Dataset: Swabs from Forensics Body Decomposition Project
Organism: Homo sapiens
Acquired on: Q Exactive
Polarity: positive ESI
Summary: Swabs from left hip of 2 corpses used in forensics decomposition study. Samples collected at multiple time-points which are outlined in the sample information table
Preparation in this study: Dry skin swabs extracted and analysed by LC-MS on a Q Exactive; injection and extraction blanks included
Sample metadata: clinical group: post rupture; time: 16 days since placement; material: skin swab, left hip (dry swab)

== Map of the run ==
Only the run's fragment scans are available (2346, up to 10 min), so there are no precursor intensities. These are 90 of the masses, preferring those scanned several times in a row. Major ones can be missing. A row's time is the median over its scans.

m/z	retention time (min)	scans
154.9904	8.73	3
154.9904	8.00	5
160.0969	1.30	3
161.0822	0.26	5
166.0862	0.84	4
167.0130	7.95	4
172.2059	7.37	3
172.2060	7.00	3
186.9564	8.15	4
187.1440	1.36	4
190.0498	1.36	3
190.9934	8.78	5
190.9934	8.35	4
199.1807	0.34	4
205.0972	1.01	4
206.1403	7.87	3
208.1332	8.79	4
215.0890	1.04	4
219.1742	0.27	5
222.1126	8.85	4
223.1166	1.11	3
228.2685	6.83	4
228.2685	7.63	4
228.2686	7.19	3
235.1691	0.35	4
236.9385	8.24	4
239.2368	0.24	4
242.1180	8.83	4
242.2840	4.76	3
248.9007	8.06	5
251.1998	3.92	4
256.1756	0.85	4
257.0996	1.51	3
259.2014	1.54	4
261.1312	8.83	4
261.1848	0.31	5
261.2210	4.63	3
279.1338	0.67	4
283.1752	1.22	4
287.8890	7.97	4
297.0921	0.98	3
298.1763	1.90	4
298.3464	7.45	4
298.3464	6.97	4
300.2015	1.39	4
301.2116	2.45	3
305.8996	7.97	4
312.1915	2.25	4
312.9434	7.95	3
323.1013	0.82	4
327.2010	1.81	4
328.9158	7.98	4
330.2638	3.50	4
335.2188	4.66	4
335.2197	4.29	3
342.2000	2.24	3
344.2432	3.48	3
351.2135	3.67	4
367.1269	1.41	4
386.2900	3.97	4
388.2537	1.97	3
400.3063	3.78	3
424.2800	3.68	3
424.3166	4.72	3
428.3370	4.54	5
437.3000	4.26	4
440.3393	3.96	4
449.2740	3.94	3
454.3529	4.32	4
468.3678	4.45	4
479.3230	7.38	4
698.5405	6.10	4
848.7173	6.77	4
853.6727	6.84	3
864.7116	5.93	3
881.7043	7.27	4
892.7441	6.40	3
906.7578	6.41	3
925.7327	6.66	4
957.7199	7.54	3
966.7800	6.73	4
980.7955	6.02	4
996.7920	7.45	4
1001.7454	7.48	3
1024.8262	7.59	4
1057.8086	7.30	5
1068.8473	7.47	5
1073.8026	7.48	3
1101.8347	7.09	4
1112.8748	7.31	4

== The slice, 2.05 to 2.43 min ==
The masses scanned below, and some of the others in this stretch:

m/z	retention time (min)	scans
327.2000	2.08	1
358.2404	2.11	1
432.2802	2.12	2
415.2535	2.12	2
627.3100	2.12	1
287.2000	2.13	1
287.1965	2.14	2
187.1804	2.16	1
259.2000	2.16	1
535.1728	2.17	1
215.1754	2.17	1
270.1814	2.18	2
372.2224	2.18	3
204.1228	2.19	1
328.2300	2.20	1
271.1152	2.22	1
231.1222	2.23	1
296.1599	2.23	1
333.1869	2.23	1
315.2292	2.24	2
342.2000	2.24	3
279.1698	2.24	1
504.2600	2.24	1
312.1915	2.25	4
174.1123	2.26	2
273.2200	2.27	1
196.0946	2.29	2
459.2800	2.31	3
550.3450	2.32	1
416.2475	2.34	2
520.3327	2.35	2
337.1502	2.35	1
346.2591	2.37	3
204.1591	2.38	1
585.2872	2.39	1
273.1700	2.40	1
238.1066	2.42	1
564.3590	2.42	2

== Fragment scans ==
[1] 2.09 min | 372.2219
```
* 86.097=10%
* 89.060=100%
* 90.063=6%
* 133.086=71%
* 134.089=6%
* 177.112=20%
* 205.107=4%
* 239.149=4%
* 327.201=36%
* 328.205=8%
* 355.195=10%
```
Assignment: Composition C15H34NO9+; not identified further. Likely class: Carboxylic acids and derivatives.
Peaks: 89.060 = C4H9O2+; 133.086 = C6H13O3+; 177.112 = C8H17O4+; 239.149 = C10H23O6+; 327.201 = C14H31O8+ loss of CH3NO; 355.195 = C15H31O9+ loss of NH3

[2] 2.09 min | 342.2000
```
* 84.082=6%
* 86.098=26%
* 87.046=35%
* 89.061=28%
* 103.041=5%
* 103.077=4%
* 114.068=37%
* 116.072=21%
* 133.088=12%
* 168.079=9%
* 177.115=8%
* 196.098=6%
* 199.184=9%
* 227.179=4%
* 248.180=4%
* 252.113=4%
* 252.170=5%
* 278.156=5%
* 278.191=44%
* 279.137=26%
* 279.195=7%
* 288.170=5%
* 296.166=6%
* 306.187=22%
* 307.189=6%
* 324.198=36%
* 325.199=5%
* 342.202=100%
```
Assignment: Neutral losses: 3 H2O to 288.170. No confident formula. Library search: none.

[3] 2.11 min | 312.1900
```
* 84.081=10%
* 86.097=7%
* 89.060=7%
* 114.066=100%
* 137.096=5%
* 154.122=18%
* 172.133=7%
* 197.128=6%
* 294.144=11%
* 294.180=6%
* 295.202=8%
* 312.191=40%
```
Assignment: Tentative composition C15H26N3O4+. This scan alone may not settle the call.
Peaks: 84.081 = C5H10N+; 86.097 = C5H12N+; 114.066 = C4H8N3O+; 137.096 = C9H13O+; 154.122 = C9H16NO+; 172.133 = C9H18NO2+; 197.128 = C10H17N2O2+; 294.180 = C15H24N3O3+ loss of H2O; 312.191 = C15H26N3O4+ precursor

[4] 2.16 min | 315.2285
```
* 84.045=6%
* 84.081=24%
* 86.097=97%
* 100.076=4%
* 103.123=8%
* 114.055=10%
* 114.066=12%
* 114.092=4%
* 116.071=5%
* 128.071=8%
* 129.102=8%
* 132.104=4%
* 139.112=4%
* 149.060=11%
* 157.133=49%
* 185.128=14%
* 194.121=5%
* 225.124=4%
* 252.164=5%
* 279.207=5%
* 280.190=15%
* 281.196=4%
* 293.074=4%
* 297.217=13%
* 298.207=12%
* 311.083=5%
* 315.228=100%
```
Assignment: Tentative composition C16H31N2O4+.
Peaks: 84.045 = C4H6NO+; 84.081 = C5H10N+; 86.097 = C5H12N+; 100.076 = C5H10NO+; 103.123 = C5H15N2+; 114.055 = C5H8NO2+; 114.092 = C6H12NO+; 116.071 = C5H10NO2+; 128.071 = C6H10NO2+; 129.102 = C6H13N2O+; 139.112 = C9H15O+; 149.060 = C9H9O2+; 157.133 = C8H17N2O+; 185.128 = C9H17N2O2+; 279.207 = C16H27N2O2+ loss of 2 H2O; 280.190 = C16H26NO3+ loss of H2O + NH3; 297.217 = C16H29N2O3+ loss of H2O; 315.228 = C16H31N2O4+ precursor

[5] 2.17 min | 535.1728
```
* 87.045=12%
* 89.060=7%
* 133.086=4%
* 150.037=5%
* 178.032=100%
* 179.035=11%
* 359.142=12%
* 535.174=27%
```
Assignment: Ion C25H31N2O9S+, likely [M+H]+ of C25H30N2O9S; structure open. Likely class: Benzothiazepines.
Peaks: 87.045 = C4H7O2+; 89.060 = C4H9O2+; 133.086 = C6H13O3+; 150.037 = C8H8NS+; 178.032 = C9H8NOS+; 359.142 = C19H23N2O3S+; 535.174 = C25H31N2O9S+ precursor
Ranked candidates for C25H30N2O9S [M+H]+: CN(C)CCN1C(=O)C(OC2OC(C(=O)O)C(O)C(O)C2O)C(c2ccc(O)cc2)Sc2ccccc21 (in silico) 0.16; not listed 0.84

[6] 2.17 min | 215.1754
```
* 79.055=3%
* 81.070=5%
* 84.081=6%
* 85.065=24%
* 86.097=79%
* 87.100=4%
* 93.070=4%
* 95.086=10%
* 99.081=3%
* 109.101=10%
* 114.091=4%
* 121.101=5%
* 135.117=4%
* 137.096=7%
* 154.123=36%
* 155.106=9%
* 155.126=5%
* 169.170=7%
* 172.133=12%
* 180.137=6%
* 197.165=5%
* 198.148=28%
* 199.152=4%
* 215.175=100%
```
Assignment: Ion C11H23N2O2+, likely [M+H]+ of C11H22N2O2; structure open.
Peaks: 79.055 = C6H7+; 81.070 = C6H9+; 84.081 = C5H10N+; 85.065 = C5H9O+; 86.097 = C5H12N+; 93.070 = C7H9+; 95.086 = C7H11+; 99.081 = C6H11O+; 109.101 = C8H13+; 114.091 = C6H12NO+; 121.101 = C9H13+; 135.117 = C10H15+; 137.096 = C9H13O+; 154.123 = C9H16NO+ loss of C2H7NO; 155.106 = C9H15O2+ loss of C2H8N2; 169.170 = C10H21N2+ loss of CH2O2; 172.133 = C9H18NO2+ loss of C2H5N; 197.165 = C11H21N2O+ loss of H2O; 198.148 = C11H20NO2+ loss of NH3; 215.175 = C11H23N2O2+ precursor

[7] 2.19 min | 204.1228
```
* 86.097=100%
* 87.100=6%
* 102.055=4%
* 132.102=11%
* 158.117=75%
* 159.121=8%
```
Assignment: Composition C9H18NO4+; not identified further. Likely class: Carboxylic acids and derivatives.
Peaks: 86.097 = C5H12N+; 102.055 = C4H8NO2+; 132.102 = C6H14NO2+ loss of C3H4O2; 158.117 = C8H16NO2+ loss of CH2O2

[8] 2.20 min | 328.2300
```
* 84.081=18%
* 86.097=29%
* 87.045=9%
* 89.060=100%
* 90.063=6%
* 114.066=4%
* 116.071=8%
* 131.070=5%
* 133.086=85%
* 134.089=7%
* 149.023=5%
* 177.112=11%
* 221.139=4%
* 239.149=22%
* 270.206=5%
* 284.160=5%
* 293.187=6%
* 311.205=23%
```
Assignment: Composition C14H34NO7+; not identified further. Likely class: Organooxygen compounds.
Peaks: 87.045 = C4H7O2+; 89.060 = C4H9O2+; 131.070 = C6H11O3+; 133.086 = C6H13O3+; 177.112 = C8H17O4+; 239.149 = C10H23O6+ loss of C4H11NO

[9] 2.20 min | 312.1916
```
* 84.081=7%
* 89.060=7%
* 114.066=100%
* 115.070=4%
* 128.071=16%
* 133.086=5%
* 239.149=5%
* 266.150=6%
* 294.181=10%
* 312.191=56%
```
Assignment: Tentative composition C15H26N3O4+. This scan alone may not settle the call.
Peaks: 84.081 = C5H10N+; 114.066 = C4H8N3O+; 128.071 = C6H10NO2+; 266.150 = C13H20N3O3+ loss of C2H6O; 294.181 = C15H24N3O3+ loss of H2O; 312.191 = C15H26N3O4+ precursor

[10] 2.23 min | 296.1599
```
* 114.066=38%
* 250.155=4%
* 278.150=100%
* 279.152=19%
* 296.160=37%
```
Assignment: Ion C14H22N3O4+, likely [M+H]+ of C14H21N3O4; structure open.
Peaks: 114.066 = C4H8N3O+; 250.155 = C13H20N3O2+ loss of CH2O2; 278.150 = C14H20N3O3+ loss of H2O; 296.160 = C14H22N3O4+ precursor

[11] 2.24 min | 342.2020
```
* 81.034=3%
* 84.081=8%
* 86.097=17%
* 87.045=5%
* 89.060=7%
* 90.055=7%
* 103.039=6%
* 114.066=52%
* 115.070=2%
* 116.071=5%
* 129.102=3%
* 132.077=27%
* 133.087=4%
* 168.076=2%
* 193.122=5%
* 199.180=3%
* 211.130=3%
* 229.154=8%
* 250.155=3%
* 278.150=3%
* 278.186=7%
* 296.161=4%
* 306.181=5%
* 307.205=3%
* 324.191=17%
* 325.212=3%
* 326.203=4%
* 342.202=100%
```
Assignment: Tentative composition C16H28N3O5+. The call may need more than this one scan.
Peaks: 81.034 = C5H5O+; 84.081 = C5H10N+; 86.097 = C5H12N+; 87.045 = C4H7O2+; 89.060 = C4H9O2+; 90.055 = C3H8NO2+; 103.039 = C4H7O3+; 114.066 = C4H8N3O+; 129.102 = C6H13N2O+; 132.077 = C4H10N3O2+; 133.087 = C6H13O3+; 168.076 = C7H10N3O2+; 193.122 = C12H17O2+; 199.180 = C11H23N2O+; 211.130 = C7H19N2O5+; 229.154 = C11H21N2O3+; 250.155 = C13H20N3O2+ loss of C3H8O3; 278.150 = C14H20N3O3+; 278.186 = C15H24N3O2+ loss of CH2O2 + H2O; 296.161 = C14H22N3O4+ loss of C2H6O; 306.181 = C16H24N3O3+ loss of 2 H2O; 324.191 = C16H26N3O4+ loss of H2O; 342.202 = C16H28N3O5+ precursor

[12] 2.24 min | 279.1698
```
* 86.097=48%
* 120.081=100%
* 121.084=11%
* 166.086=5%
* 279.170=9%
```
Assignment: Level 2: H-Phe-Leu-OH | C15H22N2O3 | [M+H]+ | C(C)(C)CC(NC(=O)C(N)Cc1ccccc1)C(=O)O The spectrum does not separate it from Phenylalanylisoleucine (CCC(C)C(NC(=O)C(N)Cc1ccccc1)C(=O)O). Compound class: Organic acids and derivatives > Carboxylic acids and derivatives.
Peaks: 86.097 = C5H12N+; 120.081 = C8H10N+; 279.170 = C15H23N2O3+ precursor

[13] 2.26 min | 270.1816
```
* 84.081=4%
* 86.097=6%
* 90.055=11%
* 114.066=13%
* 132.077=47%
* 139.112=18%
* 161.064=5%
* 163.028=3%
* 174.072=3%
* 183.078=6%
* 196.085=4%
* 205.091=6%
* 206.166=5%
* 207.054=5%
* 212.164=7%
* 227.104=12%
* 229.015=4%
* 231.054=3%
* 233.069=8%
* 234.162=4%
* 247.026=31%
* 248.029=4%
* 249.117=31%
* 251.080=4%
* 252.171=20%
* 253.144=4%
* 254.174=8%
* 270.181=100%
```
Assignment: Tentative composition C13H24N3O3+. This scan alone may not settle the call.
Peaks: 84.081 = C5H10N+; 86.097 = C5H12N+; 90.055 = C3H8NO2+; 114.066 = C4H8N3O+; 132.077 = C4H10N3O2+; 139.112 = C9H15O+; 183.078 = C8H11N2O3+ loss of C5H13N; 206.166 = C12H20N3+ loss of CH2O2 + H2O; 212.164 = C12H22NO2+ loss of CH2N2O; 252.171 = C13H22N3O2+ loss of H2O; 270.181 = C13H24N3O3+ precursor

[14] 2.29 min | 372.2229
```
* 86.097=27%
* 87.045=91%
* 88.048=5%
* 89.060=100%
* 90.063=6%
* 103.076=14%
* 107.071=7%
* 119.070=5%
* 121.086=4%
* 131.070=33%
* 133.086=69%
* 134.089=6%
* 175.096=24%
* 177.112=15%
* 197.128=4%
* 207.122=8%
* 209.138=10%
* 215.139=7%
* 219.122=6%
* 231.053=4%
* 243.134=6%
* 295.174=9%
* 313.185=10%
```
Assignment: Composition C15H34NO9+; not identified further.
Peaks: 87.045 = C4H7O2+; 89.060 = C4H9O2+; 103.076 = C5H11O2+; 107.071 = C4H11O3+; 119.070 = C5H11O3+; 121.086 = C5H13O3+; 131.070 = C6H11O3+; 133.086 = C6H13O3+; 175.096 = C8H15O4+; 177.112 = C8H17O4+; 207.122 = C9H19O5+; 209.138 = C9H21O5+; 295.174 = C13H27O7+ loss of C2H7NO2; 313.185 = C13H29O8+ loss of C2H5NO

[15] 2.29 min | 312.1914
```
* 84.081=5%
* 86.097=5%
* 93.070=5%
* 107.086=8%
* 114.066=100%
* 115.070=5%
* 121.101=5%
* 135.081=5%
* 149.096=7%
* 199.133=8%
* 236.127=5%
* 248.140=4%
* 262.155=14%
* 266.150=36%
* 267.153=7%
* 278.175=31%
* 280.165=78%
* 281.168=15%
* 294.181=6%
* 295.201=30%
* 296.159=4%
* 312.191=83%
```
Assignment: Tentative composition C15H26N3O4+.
Peaks: 84.081 = C5H10N+; 86.097 = C5H12N+; 93.070 = C7H9+; 107.086 = C8H11+; 114.066 = C4H8N3O+; 121.101 = C9H13+; 135.081 = C9H11O+; 149.096 = C10H13O+; 199.133 = C11H19O3+; 236.127 = C13H18NO3+ loss of C2H8N2O; 248.140 = C13H18N3O2+; 262.155 = C14H20N3O2+; 266.150 = C13H20N3O3+ loss of C2H6O; 280.165 = C14H22N3O3+ loss of CH4O; 294.181 = C15H24N3O3+ loss of H2O; 312.191 = C15H26N3O4+ precursor

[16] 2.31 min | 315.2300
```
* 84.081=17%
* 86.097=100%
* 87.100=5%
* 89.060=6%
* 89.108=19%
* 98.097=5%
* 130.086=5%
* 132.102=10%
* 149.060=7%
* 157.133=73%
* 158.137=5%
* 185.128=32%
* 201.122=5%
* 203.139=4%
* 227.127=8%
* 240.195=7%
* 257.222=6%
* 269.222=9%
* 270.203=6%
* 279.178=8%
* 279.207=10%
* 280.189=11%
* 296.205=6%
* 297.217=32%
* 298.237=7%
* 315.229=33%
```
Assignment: By mass alone: 98.097 C6H12N+, 89.108 C4H13N2+, 89.060 C4H9O2+, 86.097 C5H12N+, 84.081 C5H10N+. No confident formula. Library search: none.

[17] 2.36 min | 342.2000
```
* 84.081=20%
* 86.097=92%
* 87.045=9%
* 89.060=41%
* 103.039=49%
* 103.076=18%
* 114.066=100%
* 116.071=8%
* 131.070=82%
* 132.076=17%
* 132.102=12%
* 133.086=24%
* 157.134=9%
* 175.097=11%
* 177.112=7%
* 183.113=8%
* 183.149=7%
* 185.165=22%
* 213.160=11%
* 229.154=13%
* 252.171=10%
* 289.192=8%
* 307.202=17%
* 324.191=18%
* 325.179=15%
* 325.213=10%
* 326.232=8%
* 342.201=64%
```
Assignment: Neutral losses: H2O to 324.191, C5H7NO3 to 213.160. Formula candidates: C16H28N3O5+ 0.56. The first would be C16H27N3O5 as [M+H]+. If C16H28N3O5+: fragments: 324.191 C16H26N3O4+, 252.171 C13H22N3O2+, 229.154 C11H21N2O3+, 213.160 C11H21N2O2+, 185.165 C10H21N2O+, 183.149 C10H19N2O+, 183.113 C9H15N2O2+, 177.112 C8H17O4+, 175.097 C8H15O4+, 157.134 C8H17N2O+, 133.086 C6H13O3+, 132.102 C6H14NO2+, 131.070 C6H11O3+, 114.066 C4H8N3O+, 103.076 C5H11O2+, 103.039 C4H7O3+, 89.060 C4H9O2+, 87.045 C4H7O2+, 86.097 C5H12N+, 84.081 C5H10N+. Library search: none.

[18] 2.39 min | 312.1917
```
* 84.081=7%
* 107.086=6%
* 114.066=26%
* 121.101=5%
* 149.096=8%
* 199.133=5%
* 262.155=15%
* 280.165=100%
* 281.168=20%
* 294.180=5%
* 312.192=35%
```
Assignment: Tentative composition C15H26N3O4+.
Peaks: 84.081 = C5H10N+; 107.086 = C8H11+; 114.066 = C4H8N3O+; 121.101 = C9H13+; 149.096 = C10H13O+; 199.133 = C11H19O3+; 262.155 = C14H20N3O2+; 280.165 = C14H22N3O3+ loss of CH4O; 294.180 = C15H24N3O3+ loss of H2O; 312.192 = C15H26N3O4+ precursor

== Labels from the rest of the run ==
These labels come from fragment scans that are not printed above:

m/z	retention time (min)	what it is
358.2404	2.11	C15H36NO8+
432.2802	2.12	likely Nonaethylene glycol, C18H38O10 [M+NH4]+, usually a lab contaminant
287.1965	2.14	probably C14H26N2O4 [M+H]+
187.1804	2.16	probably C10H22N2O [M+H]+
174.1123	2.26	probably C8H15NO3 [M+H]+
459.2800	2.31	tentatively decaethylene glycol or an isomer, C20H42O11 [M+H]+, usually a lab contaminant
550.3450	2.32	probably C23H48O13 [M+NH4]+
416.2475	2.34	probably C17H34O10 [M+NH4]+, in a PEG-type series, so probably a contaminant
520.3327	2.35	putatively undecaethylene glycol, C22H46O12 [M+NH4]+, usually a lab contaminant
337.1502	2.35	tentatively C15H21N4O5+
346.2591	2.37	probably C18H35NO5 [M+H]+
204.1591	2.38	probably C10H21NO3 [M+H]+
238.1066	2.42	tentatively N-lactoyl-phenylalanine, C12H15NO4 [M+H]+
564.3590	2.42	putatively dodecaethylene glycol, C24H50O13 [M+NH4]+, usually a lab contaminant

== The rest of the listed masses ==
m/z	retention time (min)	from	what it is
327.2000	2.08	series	probably an ethoxylated polymer, one of a series with steps of C2H4O
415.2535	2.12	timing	probably [M+H]+ of the molecule that gives 432.2802 (likely Nonaethylene glycol), usually a lab contaminant
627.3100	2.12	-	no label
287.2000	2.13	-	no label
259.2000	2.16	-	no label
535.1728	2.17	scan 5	probably C25H30N2O9S [M+H]+
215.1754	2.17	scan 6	probably C11H22N2O2 [M+H]+
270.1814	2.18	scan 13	tentatively C13H24N3O3+
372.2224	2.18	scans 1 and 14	C15H34NO9+, in a PEG-type series, so probably a contaminant
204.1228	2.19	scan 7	C9H18NO4+
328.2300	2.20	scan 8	C14H34NO7+
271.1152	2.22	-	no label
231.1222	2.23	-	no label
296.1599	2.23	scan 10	probably C14H21N3O4 [M+H]+
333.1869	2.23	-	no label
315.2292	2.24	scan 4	tentatively C16H31N2O4+
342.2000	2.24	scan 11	tentatively C16H28N3O5+
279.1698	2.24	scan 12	putatively H-Phe-Leu-OH or an isomer, C15H22N2O3 [M+H]+
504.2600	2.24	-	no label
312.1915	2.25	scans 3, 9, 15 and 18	tentatively C15H26N3O4+
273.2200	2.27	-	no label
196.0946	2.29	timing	probably [M+Na]+ of the molecule that gives 174.1123 (C8H15NO3)
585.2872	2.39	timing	probably [M+K]+ of the molecule that gives 564.3590 (putatively dodecaethylene glycol), usually a lab contaminant
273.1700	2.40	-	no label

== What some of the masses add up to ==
- At 2.12 min, 2 masses probably come from one molecule, likely Nonaethylene glycol (C18H38O10), usually a lab contaminant: 432.2802 [M+NH4]+ and 415.2535 [M+H]+.
- At 2.26 min, 2 masses probably come from one molecule, C8H15NO3: 174.1123 [M+H]+ and 196.0946 [M+Na]+.
- At 2.42 min, 2 masses probably come from one molecule, putatively dodecaethylene glycol (C24H50O13), usually a lab contaminant: 564.3590 [M+NH4]+ and 585.2872 [M+K]+.